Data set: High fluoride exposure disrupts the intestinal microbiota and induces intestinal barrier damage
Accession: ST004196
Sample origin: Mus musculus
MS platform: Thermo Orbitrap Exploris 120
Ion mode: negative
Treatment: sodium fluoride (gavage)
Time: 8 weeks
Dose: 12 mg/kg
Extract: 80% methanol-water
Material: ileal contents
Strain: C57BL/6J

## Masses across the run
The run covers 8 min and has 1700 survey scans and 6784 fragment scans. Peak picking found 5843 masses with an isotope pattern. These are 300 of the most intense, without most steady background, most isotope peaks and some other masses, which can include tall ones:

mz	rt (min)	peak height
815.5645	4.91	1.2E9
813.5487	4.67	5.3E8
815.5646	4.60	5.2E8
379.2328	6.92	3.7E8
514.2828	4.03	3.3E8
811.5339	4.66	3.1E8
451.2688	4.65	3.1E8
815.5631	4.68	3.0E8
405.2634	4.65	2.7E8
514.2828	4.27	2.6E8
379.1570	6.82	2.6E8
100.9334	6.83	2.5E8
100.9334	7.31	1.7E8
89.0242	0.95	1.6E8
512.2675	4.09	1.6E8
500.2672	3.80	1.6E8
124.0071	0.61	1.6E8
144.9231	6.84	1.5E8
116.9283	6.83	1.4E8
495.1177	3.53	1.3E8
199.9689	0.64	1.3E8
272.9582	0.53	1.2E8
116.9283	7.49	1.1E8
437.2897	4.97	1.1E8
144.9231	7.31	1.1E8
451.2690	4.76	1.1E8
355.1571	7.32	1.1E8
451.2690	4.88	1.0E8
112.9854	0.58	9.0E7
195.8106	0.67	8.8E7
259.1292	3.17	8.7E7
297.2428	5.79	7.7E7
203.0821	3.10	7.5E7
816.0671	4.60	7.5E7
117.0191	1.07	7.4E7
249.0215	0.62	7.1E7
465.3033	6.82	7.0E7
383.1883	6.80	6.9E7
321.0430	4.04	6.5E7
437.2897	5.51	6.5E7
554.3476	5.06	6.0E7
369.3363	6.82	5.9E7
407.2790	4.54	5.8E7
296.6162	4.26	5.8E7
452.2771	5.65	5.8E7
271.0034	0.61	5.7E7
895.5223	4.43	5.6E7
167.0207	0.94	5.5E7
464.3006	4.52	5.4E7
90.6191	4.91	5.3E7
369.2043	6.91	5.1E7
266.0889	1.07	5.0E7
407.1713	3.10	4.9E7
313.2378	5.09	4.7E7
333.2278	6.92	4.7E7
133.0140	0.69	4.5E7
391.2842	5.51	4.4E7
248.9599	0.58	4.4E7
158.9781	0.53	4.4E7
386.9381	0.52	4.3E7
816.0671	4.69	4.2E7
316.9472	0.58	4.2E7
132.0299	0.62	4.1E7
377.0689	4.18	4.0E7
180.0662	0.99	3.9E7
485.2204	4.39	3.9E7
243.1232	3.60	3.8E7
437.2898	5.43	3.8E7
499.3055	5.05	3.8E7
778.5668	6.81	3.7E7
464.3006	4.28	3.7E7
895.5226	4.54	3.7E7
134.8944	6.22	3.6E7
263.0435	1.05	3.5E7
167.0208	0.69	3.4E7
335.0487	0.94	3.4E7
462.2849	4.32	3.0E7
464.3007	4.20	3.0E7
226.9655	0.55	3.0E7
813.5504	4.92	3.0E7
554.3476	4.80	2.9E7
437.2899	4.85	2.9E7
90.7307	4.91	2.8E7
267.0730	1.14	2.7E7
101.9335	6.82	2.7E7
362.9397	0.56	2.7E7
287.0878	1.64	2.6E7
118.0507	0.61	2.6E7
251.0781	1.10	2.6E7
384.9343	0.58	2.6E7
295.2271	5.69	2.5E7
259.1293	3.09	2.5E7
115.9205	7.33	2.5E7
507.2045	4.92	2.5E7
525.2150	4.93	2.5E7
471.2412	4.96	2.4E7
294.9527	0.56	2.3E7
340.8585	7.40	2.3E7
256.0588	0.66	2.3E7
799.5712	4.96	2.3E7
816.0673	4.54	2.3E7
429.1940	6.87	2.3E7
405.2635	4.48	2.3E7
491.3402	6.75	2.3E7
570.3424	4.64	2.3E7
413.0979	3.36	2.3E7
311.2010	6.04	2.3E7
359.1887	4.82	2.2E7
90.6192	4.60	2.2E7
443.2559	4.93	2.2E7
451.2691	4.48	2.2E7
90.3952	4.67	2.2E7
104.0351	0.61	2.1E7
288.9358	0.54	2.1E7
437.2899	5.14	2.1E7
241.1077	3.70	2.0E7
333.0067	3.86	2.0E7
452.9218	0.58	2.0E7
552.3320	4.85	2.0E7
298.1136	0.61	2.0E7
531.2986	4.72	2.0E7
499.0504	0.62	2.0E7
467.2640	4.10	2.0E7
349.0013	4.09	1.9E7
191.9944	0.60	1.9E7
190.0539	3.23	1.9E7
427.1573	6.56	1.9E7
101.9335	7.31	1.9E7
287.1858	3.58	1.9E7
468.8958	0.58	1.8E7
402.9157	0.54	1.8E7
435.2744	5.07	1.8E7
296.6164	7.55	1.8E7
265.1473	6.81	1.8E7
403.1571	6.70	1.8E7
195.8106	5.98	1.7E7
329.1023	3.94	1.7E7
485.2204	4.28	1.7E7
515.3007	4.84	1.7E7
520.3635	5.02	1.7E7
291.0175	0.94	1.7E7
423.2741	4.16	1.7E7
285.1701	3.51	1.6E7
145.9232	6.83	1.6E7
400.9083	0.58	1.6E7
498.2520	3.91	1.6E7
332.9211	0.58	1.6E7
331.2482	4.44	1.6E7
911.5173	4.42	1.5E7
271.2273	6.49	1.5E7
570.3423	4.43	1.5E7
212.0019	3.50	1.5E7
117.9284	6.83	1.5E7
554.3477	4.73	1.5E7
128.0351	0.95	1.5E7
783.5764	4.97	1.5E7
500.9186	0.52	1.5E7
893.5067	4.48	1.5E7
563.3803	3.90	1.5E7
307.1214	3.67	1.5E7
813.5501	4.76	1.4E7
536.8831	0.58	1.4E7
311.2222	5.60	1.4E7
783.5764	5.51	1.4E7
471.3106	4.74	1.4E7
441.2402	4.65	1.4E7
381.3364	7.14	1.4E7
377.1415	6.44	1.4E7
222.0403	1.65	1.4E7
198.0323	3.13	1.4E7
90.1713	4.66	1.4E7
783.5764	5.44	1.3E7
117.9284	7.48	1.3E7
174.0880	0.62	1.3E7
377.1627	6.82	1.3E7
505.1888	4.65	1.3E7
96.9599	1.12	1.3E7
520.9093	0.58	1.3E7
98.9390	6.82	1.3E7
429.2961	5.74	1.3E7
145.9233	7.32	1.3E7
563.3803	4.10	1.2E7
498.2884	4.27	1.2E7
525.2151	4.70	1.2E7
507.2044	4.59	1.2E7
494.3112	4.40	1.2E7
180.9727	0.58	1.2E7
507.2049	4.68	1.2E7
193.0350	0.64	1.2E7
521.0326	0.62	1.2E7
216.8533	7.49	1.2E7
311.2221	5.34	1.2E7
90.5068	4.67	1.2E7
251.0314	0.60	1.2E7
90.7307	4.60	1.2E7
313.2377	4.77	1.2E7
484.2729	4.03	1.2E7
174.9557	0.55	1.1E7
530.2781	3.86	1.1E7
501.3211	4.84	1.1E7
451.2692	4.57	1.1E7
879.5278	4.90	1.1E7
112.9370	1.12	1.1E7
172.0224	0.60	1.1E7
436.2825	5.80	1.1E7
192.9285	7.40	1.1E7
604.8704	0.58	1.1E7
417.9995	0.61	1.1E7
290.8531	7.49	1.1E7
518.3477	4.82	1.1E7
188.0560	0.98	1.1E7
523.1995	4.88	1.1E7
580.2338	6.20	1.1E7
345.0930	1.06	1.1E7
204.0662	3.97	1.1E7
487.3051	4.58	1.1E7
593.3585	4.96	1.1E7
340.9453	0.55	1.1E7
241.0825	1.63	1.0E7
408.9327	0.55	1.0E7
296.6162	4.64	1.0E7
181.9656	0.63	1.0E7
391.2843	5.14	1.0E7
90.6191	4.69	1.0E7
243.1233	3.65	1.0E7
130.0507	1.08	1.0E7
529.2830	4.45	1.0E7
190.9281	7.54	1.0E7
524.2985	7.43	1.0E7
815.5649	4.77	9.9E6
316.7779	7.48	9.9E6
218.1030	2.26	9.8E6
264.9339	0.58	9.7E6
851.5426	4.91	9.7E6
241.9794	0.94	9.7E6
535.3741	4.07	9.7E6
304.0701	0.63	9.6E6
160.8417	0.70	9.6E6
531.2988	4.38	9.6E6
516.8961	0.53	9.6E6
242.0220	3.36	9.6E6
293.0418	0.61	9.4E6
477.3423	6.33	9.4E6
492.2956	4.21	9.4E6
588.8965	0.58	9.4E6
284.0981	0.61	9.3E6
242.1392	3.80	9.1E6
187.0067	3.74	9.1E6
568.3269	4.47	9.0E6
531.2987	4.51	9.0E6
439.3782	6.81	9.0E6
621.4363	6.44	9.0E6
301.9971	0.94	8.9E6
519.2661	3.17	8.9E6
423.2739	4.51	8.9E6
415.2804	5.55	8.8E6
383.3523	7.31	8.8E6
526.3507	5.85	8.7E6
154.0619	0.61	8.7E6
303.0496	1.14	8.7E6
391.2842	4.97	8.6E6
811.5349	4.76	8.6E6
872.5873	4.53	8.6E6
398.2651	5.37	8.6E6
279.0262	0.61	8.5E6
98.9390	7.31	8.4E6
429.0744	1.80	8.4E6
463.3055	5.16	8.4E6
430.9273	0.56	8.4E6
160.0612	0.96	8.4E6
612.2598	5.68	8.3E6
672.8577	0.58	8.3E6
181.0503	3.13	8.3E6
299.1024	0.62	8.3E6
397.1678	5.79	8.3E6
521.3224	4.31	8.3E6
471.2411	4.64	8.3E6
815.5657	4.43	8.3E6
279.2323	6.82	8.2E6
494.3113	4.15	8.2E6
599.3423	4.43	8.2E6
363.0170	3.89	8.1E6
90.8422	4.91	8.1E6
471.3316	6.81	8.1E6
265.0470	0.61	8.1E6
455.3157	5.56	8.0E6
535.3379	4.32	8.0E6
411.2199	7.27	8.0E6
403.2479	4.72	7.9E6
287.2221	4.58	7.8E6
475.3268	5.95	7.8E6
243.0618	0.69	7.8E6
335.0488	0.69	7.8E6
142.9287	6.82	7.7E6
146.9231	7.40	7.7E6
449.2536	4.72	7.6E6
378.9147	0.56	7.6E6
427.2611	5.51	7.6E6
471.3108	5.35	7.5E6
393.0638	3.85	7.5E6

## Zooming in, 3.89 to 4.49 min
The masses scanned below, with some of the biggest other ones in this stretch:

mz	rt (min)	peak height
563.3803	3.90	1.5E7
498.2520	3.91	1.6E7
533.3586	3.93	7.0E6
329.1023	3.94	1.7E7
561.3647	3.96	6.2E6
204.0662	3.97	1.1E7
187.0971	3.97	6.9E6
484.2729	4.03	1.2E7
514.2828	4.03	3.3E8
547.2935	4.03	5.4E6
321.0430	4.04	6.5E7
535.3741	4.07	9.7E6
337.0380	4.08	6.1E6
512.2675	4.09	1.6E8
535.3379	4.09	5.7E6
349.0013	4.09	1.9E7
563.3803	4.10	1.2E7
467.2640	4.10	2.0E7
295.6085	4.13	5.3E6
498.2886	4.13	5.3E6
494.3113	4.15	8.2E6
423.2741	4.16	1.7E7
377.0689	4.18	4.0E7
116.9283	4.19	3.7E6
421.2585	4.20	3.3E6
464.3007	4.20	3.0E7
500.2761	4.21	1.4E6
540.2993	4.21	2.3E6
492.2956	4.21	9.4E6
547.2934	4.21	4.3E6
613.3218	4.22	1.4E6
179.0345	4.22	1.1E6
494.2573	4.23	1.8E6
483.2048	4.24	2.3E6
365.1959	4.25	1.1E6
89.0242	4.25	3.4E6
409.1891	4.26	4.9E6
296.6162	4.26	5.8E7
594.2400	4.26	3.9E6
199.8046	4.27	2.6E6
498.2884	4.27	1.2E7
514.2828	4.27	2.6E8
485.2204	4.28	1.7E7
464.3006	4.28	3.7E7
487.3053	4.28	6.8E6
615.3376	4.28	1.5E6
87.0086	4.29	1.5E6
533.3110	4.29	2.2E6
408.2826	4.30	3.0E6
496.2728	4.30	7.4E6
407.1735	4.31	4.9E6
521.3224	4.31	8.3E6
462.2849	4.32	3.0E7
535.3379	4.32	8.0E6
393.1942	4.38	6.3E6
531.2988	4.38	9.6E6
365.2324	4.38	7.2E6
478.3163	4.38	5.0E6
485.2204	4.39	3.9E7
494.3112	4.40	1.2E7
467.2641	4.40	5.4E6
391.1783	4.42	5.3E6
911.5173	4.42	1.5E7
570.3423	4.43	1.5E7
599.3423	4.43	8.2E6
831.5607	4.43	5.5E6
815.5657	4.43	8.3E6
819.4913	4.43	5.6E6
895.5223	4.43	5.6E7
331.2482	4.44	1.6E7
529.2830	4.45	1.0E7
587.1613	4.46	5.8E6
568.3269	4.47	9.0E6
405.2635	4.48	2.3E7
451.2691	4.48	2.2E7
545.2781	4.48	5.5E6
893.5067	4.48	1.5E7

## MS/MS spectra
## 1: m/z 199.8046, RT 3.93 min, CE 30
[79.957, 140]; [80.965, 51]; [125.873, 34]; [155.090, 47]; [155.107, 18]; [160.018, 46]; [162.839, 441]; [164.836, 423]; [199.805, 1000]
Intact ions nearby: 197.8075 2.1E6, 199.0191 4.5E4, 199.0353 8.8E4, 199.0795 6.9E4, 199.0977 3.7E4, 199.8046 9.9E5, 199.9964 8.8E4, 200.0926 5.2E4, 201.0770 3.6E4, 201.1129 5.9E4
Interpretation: Reads as inorganic or metal-containing ion. Estimated probability 0.80.

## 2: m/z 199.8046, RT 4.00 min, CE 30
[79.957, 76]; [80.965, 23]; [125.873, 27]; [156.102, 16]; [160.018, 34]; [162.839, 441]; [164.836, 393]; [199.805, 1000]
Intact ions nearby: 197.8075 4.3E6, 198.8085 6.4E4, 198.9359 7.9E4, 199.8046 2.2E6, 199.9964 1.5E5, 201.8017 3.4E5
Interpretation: Reads as inorganic or metal-containing ion. Estimated probability 0.80.

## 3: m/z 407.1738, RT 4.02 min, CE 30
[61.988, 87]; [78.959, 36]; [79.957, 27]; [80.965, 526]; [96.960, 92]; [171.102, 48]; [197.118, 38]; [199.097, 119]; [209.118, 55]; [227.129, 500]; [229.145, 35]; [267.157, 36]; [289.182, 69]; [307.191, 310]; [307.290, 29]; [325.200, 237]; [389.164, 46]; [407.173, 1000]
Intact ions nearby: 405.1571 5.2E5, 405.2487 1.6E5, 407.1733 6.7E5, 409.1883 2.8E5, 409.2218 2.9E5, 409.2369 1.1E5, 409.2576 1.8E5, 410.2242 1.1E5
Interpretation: The ion is C18H31O8S-. Estimated probability 0.92.
Peaks: 80.965 HO3S-; 96.960 HO4S-; 171.102 C9H15O3-; 197.118 C11H17O3-; 199.097 C10H15O4-; 209.118 C12H17O3- loss of C6H14O5S; 227.129 C12H19O4- loss of C6H12O4S; 229.145 C12H21O4- loss of C6H10O4S; 307.191 C18H27O4-; 407.173 C18H31O8S- (precursor)

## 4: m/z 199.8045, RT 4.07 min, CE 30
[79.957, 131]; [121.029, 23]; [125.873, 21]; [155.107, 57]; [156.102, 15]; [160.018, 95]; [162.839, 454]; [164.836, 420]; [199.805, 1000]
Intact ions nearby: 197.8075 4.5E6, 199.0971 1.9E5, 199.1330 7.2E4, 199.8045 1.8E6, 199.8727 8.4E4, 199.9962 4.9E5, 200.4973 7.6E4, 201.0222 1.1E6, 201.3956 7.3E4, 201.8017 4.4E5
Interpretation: Reads as inorganic or metal-containing ion. Estimated probability 0.80.

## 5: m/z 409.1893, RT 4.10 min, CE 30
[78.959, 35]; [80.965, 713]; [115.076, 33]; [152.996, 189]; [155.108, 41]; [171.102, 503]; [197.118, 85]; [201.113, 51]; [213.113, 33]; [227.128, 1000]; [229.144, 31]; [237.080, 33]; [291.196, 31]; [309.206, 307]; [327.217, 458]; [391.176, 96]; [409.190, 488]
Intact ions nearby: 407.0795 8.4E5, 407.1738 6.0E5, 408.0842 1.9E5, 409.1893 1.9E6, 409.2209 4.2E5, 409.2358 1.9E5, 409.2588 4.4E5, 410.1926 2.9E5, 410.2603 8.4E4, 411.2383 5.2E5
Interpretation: Ion C18H33O8S-, likely [M-H]- of C18H34O8S; structure open. Estimated probability 0.98.
Peaks: 80.965 HO3S-; 155.108 C9H15O2-; 171.102 C9H15O3-; 197.118 C11H17O3-; 201.113 C10H17O4-; 227.128 C12H19O4- loss of C6H14O4S; 309.206 C18H29O4-; 327.217 C18H31O5- loss of H2O3S; 409.190 C18H33O8S- (precursor)
Candidates for C18H34O8S [M-H]-, with the chance of each: CCCCCC(O)C(CC(=O)C(O)CCCCCCCC(=O)O)S(=O)(=O)O (in silico): 13%; CCCCCC1OC1CC(O)C(CCCCCCCC(=O)OO)S(=O)(=O)O: 4%; something else: 83%

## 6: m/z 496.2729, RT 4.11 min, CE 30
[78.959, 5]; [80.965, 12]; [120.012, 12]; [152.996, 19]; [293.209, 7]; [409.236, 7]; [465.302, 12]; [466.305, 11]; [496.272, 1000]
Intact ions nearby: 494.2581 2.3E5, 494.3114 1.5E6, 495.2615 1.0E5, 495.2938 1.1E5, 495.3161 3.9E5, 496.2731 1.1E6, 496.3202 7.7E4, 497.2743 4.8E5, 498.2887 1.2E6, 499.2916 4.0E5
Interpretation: Best ion formula, uncertain: C26H42NO6S-. Another ion of the same compound would help confirm this.

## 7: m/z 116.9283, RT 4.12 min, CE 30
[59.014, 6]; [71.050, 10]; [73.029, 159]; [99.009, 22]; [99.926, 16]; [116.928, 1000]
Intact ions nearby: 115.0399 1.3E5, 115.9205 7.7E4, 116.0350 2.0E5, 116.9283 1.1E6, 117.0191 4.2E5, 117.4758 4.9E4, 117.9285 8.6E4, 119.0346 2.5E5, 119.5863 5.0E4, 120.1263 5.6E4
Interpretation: Not annotated.

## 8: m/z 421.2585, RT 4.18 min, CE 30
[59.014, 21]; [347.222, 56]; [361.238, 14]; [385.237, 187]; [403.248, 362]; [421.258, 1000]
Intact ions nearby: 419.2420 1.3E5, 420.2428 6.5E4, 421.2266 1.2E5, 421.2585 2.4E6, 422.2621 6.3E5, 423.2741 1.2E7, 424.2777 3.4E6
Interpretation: The ion is C24H37O6-. Estimated probability 0.99.
Peaks: 59.014 C2H3O2-; 347.222 C21H31O4- loss of C3H6O2; 385.237 C24H33O4- loss of 2 H2O; 403.248 C24H35O5- loss of H2O; 421.258 C24H37O6- (precursor)

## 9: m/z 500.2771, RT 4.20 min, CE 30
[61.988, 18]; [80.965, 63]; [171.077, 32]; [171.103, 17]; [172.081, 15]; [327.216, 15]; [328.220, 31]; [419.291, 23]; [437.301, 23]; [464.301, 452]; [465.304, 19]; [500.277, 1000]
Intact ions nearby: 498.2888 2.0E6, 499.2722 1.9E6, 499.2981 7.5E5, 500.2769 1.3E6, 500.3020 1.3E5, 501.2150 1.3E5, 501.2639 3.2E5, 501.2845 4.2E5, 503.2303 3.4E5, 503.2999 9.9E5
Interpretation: Best ion formula, uncertain: C26H43ClNO6-. Another ion of the same compound would help confirm this. Estimated probability 0.61.
Peaks: 464.301 C26H42NO6- loss of HCl; 500.277 C26H43ClNO6- (precursor)

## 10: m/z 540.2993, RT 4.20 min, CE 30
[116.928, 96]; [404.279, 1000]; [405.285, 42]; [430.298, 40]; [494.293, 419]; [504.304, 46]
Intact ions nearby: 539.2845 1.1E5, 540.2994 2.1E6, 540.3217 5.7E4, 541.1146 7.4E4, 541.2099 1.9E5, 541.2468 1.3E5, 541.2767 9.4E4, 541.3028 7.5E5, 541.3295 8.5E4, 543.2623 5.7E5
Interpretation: The ion is C28H46NO7S-. Estimated probability 0.96. Likely class: Steroids and steroid derivatives.
Peaks: 404.279 C24H38NO4- loss of C4H8O3S; 494.293 C27H44NO5S- loss of CH2O2

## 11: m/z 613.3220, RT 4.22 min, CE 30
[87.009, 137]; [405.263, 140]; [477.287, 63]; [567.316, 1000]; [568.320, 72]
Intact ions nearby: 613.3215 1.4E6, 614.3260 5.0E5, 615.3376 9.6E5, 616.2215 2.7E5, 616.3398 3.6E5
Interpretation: The ion is C31H49O12-. Estimated probability 1.00.
Peaks: 87.009 C3H3O3-; 405.263 C24H37O5-; 567.316 C30H47O10- loss of CH2O2

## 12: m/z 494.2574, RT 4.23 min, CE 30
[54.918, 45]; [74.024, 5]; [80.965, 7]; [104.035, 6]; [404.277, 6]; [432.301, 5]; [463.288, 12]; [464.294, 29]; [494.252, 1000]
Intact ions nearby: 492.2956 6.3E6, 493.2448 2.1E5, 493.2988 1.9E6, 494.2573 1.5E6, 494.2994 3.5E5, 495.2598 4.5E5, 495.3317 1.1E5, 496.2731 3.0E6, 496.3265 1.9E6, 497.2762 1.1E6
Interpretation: Not annotated.

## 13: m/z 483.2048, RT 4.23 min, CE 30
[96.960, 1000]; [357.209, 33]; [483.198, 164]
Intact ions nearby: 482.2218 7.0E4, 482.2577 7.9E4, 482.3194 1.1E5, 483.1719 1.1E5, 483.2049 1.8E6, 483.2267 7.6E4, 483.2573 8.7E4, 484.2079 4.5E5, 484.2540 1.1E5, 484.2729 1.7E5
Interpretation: Best ion formula, uncertain: C24H35O8S-. Estimated probability 0.67.
Peaks: 96.960 HO4S-

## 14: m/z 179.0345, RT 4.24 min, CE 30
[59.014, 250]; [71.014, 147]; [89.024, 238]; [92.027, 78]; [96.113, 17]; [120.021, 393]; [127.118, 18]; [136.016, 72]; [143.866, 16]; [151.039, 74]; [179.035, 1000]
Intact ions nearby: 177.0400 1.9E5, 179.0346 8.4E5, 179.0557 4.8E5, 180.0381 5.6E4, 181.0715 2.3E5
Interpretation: Likely 4-Hydroxyphenylpyruvate, O=C(O)C(=O)Cc1ccc(O)cc1 (C9H8O4, [M-H]-). Estimated probability 0.71.
Peaks: 59.014 C2H3O2- acetate or sugar cross-ring ion; 71.014 C3H3O2- loss of C6H4O2; 92.027 C6H4O-•; 120.021 C7H4O2-•; 136.016 C7H4O3-•; 151.039 C8H7O3- loss of CO; 179.035 C9H7O4- (precursor)
Candidates for C9H8O4 [M-H]-, with the chance of each: 4-Hydroxyphenylpyruvate, O=C(O)C(=O)Cc1ccc(O)cc1: 71%; something else: 29%

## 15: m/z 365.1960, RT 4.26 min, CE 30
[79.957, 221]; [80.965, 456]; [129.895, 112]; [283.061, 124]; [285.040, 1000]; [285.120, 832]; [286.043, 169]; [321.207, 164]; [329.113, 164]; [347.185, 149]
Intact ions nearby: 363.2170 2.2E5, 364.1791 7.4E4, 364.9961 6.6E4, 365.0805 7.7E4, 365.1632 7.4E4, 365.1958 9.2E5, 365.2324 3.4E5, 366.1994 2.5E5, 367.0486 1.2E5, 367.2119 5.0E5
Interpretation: Neutral losses: H2O to 347.185, CO2 to 321.207.

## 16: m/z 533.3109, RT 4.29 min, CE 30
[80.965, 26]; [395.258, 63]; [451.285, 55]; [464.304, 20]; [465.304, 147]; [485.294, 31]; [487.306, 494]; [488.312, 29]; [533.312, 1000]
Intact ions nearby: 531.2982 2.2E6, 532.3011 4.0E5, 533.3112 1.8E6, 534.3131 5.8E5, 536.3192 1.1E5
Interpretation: The ion is C30H45O8-. Estimated probability 0.99.
Peaks: 395.258 C26H35O3- loss of C4H10O5; 451.285 C29H39O4-; 487.306 C29H43O6- loss of CH2O2; 533.312 C30H45O8- (precursor)

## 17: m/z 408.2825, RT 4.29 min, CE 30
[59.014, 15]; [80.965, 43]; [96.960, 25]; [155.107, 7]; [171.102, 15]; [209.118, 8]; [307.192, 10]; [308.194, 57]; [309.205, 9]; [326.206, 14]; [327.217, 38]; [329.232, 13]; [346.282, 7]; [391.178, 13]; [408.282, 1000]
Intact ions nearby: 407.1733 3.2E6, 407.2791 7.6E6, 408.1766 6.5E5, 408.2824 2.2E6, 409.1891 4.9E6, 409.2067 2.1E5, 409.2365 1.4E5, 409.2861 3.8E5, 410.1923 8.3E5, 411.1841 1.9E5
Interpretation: The ion is C24H39O5-. The selected precursor is its M+1 isotope peak.

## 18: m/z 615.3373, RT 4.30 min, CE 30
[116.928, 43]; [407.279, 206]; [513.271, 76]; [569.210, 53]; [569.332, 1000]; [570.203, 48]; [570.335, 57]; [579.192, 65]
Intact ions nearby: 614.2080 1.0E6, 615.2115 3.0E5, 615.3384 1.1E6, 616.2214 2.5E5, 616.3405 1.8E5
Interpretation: The ion is C31H51O12-. Estimated probability 1.00.
Peaks: 407.279 C24H39O5-; 513.271 C26H41O10- loss of C5H10O2; 569.332 C30H49O10- loss of CH2O2

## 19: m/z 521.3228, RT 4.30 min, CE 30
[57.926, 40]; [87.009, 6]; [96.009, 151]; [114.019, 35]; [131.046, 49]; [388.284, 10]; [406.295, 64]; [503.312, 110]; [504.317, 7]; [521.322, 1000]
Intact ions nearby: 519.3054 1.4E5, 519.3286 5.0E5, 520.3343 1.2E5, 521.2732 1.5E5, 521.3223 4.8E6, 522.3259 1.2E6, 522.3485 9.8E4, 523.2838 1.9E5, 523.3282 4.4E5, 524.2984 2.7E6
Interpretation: The ion is C28H45N2O7-. Estimated probability 0.97. Likely class: Steroids and steroid derivatives.
Peaks: 87.009 C3H3O3-; 96.009 C4H2NO2-; 114.019 C4H4NO3-; 131.046 C4H7N2O3-; 406.295 C24H40NO4- loss of C4H5NO3; 503.312 C28H43N2O6- loss of H2O; 521.322 C28H45N2O7- (precursor)

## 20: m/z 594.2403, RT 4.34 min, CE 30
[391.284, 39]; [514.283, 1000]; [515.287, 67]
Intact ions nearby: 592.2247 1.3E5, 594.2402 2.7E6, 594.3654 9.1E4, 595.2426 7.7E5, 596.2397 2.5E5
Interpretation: Best ion formula, uncertain: C26H44NO10S2-. Estimated probability 0.80.
Peaks: 514.283 C26H44NO7S- loss of SO3

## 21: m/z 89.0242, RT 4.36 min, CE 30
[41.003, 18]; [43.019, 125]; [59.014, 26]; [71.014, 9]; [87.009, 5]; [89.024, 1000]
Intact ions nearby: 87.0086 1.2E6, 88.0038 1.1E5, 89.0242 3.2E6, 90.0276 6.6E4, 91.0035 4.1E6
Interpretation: The ion is C3H5O3-. Possibly formed in the source. Estimated probability 1.00.
Peaks: 41.003 C2HO- loss of CH4O2; 43.019 C2H3O- loss of CH2O2; 59.014 C2H3O2- loss of CH2O; 71.014 C3H3O2- loss of H2O; 89.024 C3H5O3- (precursor)

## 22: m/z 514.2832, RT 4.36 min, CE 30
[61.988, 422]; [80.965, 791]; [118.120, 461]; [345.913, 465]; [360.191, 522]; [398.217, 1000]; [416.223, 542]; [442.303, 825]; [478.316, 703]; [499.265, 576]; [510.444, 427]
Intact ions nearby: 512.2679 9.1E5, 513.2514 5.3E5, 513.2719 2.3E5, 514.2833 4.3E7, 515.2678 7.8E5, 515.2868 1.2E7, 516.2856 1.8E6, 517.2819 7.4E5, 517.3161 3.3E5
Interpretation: Best ion formula, uncertain: C26H44NO7S-.

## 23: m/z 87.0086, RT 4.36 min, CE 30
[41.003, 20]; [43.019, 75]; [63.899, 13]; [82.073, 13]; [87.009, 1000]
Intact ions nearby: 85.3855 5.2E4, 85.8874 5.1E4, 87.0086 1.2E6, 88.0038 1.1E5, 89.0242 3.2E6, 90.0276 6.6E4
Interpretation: The ion is C3H3O3-. Estimated probability 1.00.
Peaks: 41.003 C2HO- loss of CH2O2; 43.019 C2H3O- loss of CO2; 87.009 C3H3O3- (precursor)

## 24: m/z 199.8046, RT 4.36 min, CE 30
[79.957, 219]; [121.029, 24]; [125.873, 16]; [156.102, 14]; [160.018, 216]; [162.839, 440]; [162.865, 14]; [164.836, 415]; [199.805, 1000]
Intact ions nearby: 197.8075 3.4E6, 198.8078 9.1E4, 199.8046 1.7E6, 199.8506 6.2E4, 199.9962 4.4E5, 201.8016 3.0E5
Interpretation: Reads as inorganic or metal-containing ion. Estimated probability 0.80.

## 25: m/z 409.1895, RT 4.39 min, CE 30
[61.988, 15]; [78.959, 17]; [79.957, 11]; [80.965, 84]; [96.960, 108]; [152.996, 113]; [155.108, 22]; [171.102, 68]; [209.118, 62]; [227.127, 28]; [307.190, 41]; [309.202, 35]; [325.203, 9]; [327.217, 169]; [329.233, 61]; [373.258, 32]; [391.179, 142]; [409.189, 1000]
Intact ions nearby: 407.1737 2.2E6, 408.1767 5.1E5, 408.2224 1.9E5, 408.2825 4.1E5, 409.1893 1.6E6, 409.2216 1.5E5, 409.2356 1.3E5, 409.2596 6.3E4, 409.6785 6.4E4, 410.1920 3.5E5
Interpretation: Ion C18H33O8S-, likely [M-H]- of C18H34O8S; structure open. Estimated probability 0.98. Likely class: Fatty Acyls.
Peaks: 80.965 HO3S-; 96.960 HO4S-; 155.108 C9H15O2-; 171.102 C9H15O3-; 209.118 C12H17O3-; 307.190 C18H27O4-; 327.217 C18H31O5- loss of H2O3S; 329.233 C18H33O5- loss of SO3; 391.179 C18H31O7S- loss of H2O; 409.189 C18H33O8S- (precursor)

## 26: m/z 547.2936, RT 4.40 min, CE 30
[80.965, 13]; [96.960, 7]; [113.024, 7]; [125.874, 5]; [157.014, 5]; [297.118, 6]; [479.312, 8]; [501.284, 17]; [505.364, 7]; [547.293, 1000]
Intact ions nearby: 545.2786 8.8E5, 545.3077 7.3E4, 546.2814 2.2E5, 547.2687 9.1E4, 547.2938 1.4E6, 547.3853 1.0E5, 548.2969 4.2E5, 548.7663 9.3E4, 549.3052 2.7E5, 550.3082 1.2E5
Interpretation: Best ion formula, uncertain: C27H47O9S-. Estimated probability 0.57.
Peaks: 80.965 HO3S-; 96.960 HO4S-; 113.024 C5H5O3-; 157.014 C6H5O5-; 297.118 C11H21O9-; 547.293 C27H47O9S- (precursor)

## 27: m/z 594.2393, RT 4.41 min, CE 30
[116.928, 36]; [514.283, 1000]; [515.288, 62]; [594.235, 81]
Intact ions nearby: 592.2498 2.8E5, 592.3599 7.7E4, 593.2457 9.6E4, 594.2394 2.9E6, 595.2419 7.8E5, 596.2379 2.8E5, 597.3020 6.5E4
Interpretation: Best ion formula, uncertain: C26H44NO10S2-. Estimated probability 0.81.
Peaks: 514.283 C26H44NO7S- loss of SO3; 594.235 C26H44NO10S2- (precursor)

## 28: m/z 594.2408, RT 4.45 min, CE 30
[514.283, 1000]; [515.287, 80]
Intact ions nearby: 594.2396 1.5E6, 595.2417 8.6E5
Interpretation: Ion C26H44NO10S2-, likely [M-H]- of C26H45NO10S2; structure open. Estimated probability 0.89. Likely class: Steroids and steroid derivatives.
Peaks: 514.283 C26H44NO7S- loss of SO3
Candidates for C26H45NO10S2 [M-H]-, with the chance of each: CC(CCC(=O)NCCS(=O)(=O)O)C1CCC2C3C(OS(=O)(=O)O)CC4CC(O)CCC4(C)C3CC(O)C12C: 12%; CC(CCC(=O)NCCS(=O)(=O)O)C1CCC2C3C(OS(=O)(=O)O)C(O)C4CC(O)CCC4(C)C3CCC12C: 10%; 3-Sulfocholyltaurine, CC(CCC(=O)NCCS(=O)(=O)O)C1CCC2C3C(O)CC4CC(OS(=O)(=O)O)CCC4(C)C3CC(O)C12C: 10%; something else: 68%

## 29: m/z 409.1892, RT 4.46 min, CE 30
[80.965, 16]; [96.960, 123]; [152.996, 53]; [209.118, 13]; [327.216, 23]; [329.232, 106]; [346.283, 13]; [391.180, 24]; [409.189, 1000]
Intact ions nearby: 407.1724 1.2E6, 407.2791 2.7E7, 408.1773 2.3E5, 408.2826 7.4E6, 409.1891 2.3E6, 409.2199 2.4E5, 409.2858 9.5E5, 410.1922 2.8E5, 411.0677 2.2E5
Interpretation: Ion C18H33O8S-, likely [M-H]- of C18H34O8S; structure open. Estimated probability 0.94.
Peaks: 80.965 HO3S-; 96.960 HO4S-; 209.118 C12H17O3-; 327.216 C18H31O5- loss of H2O3S; 329.232 C18H33O5- loss of SO3; 391.180 C18H31O7S- loss of H2O; 409.189 C18H33O8S- (precursor)

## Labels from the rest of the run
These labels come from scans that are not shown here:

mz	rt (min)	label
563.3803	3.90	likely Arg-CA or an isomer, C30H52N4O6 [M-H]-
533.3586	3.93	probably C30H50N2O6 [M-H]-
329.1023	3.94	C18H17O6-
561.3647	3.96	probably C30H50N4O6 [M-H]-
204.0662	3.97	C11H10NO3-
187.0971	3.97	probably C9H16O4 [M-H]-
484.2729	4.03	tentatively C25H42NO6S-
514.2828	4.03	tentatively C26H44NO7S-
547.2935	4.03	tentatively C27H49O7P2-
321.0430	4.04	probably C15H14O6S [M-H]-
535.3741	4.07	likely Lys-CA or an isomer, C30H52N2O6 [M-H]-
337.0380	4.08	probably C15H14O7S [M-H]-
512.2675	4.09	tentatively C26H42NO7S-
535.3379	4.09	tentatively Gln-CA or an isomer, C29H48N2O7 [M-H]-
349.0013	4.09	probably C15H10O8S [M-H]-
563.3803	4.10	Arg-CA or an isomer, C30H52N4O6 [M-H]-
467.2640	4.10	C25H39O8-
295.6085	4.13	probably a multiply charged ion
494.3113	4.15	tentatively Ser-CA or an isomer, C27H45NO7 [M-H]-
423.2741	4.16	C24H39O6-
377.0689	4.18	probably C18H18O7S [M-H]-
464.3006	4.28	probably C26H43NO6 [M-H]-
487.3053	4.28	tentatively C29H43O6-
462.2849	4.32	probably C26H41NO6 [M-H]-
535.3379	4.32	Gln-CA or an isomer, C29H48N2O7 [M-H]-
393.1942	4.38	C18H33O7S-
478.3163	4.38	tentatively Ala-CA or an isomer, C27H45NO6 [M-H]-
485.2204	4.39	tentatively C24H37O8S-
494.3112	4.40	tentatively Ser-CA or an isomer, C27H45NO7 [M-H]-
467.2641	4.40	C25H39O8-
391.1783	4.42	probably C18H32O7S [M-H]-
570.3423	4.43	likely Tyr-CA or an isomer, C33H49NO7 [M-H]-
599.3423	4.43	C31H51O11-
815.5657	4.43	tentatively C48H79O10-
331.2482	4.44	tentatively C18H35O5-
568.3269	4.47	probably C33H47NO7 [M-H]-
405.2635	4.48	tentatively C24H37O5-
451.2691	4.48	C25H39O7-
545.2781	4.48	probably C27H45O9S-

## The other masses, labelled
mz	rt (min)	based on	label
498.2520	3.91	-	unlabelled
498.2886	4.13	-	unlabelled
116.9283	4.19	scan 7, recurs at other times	unlabelled (perhaps background, or a peak's tail)
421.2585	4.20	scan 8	C24H37O6-
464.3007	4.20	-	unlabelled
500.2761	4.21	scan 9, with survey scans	probably an isotope peak of 499.2722, and not the ion that its scan alone suggests
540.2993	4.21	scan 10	C28H46NO7S-
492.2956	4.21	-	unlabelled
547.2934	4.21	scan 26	tentatively C27H47O9S-
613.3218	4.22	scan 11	C31H49O12-
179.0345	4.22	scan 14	likely 4-Hydroxyphenylpyruvate, C9H8O4 [M-H]-
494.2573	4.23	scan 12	unlabelled
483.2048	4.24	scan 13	tentatively C24H35O8S-
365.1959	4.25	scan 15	unlabelled
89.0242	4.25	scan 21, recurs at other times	C3H5O3- (perhaps background, or a peak's tail)
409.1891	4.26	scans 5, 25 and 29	probably C18H34O8S [M-H]-
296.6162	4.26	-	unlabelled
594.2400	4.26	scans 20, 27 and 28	probably C26H45NO10S2 [M-H]-
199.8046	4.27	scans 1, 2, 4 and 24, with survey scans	probably an isotope peak of 197.8075
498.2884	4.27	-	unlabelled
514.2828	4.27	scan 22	tentatively C26H44NO7S-
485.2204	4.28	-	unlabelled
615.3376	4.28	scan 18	C31H51O12-
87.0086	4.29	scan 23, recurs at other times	C3H3O3- (perhaps background, or a peak's tail)
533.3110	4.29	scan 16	C30H45O8-
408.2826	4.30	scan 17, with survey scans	probably an isotope peak of 407.2791
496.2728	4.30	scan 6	tentatively C26H42NO6S-
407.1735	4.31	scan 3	C18H31O8S-
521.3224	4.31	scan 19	C28H45N2O7-
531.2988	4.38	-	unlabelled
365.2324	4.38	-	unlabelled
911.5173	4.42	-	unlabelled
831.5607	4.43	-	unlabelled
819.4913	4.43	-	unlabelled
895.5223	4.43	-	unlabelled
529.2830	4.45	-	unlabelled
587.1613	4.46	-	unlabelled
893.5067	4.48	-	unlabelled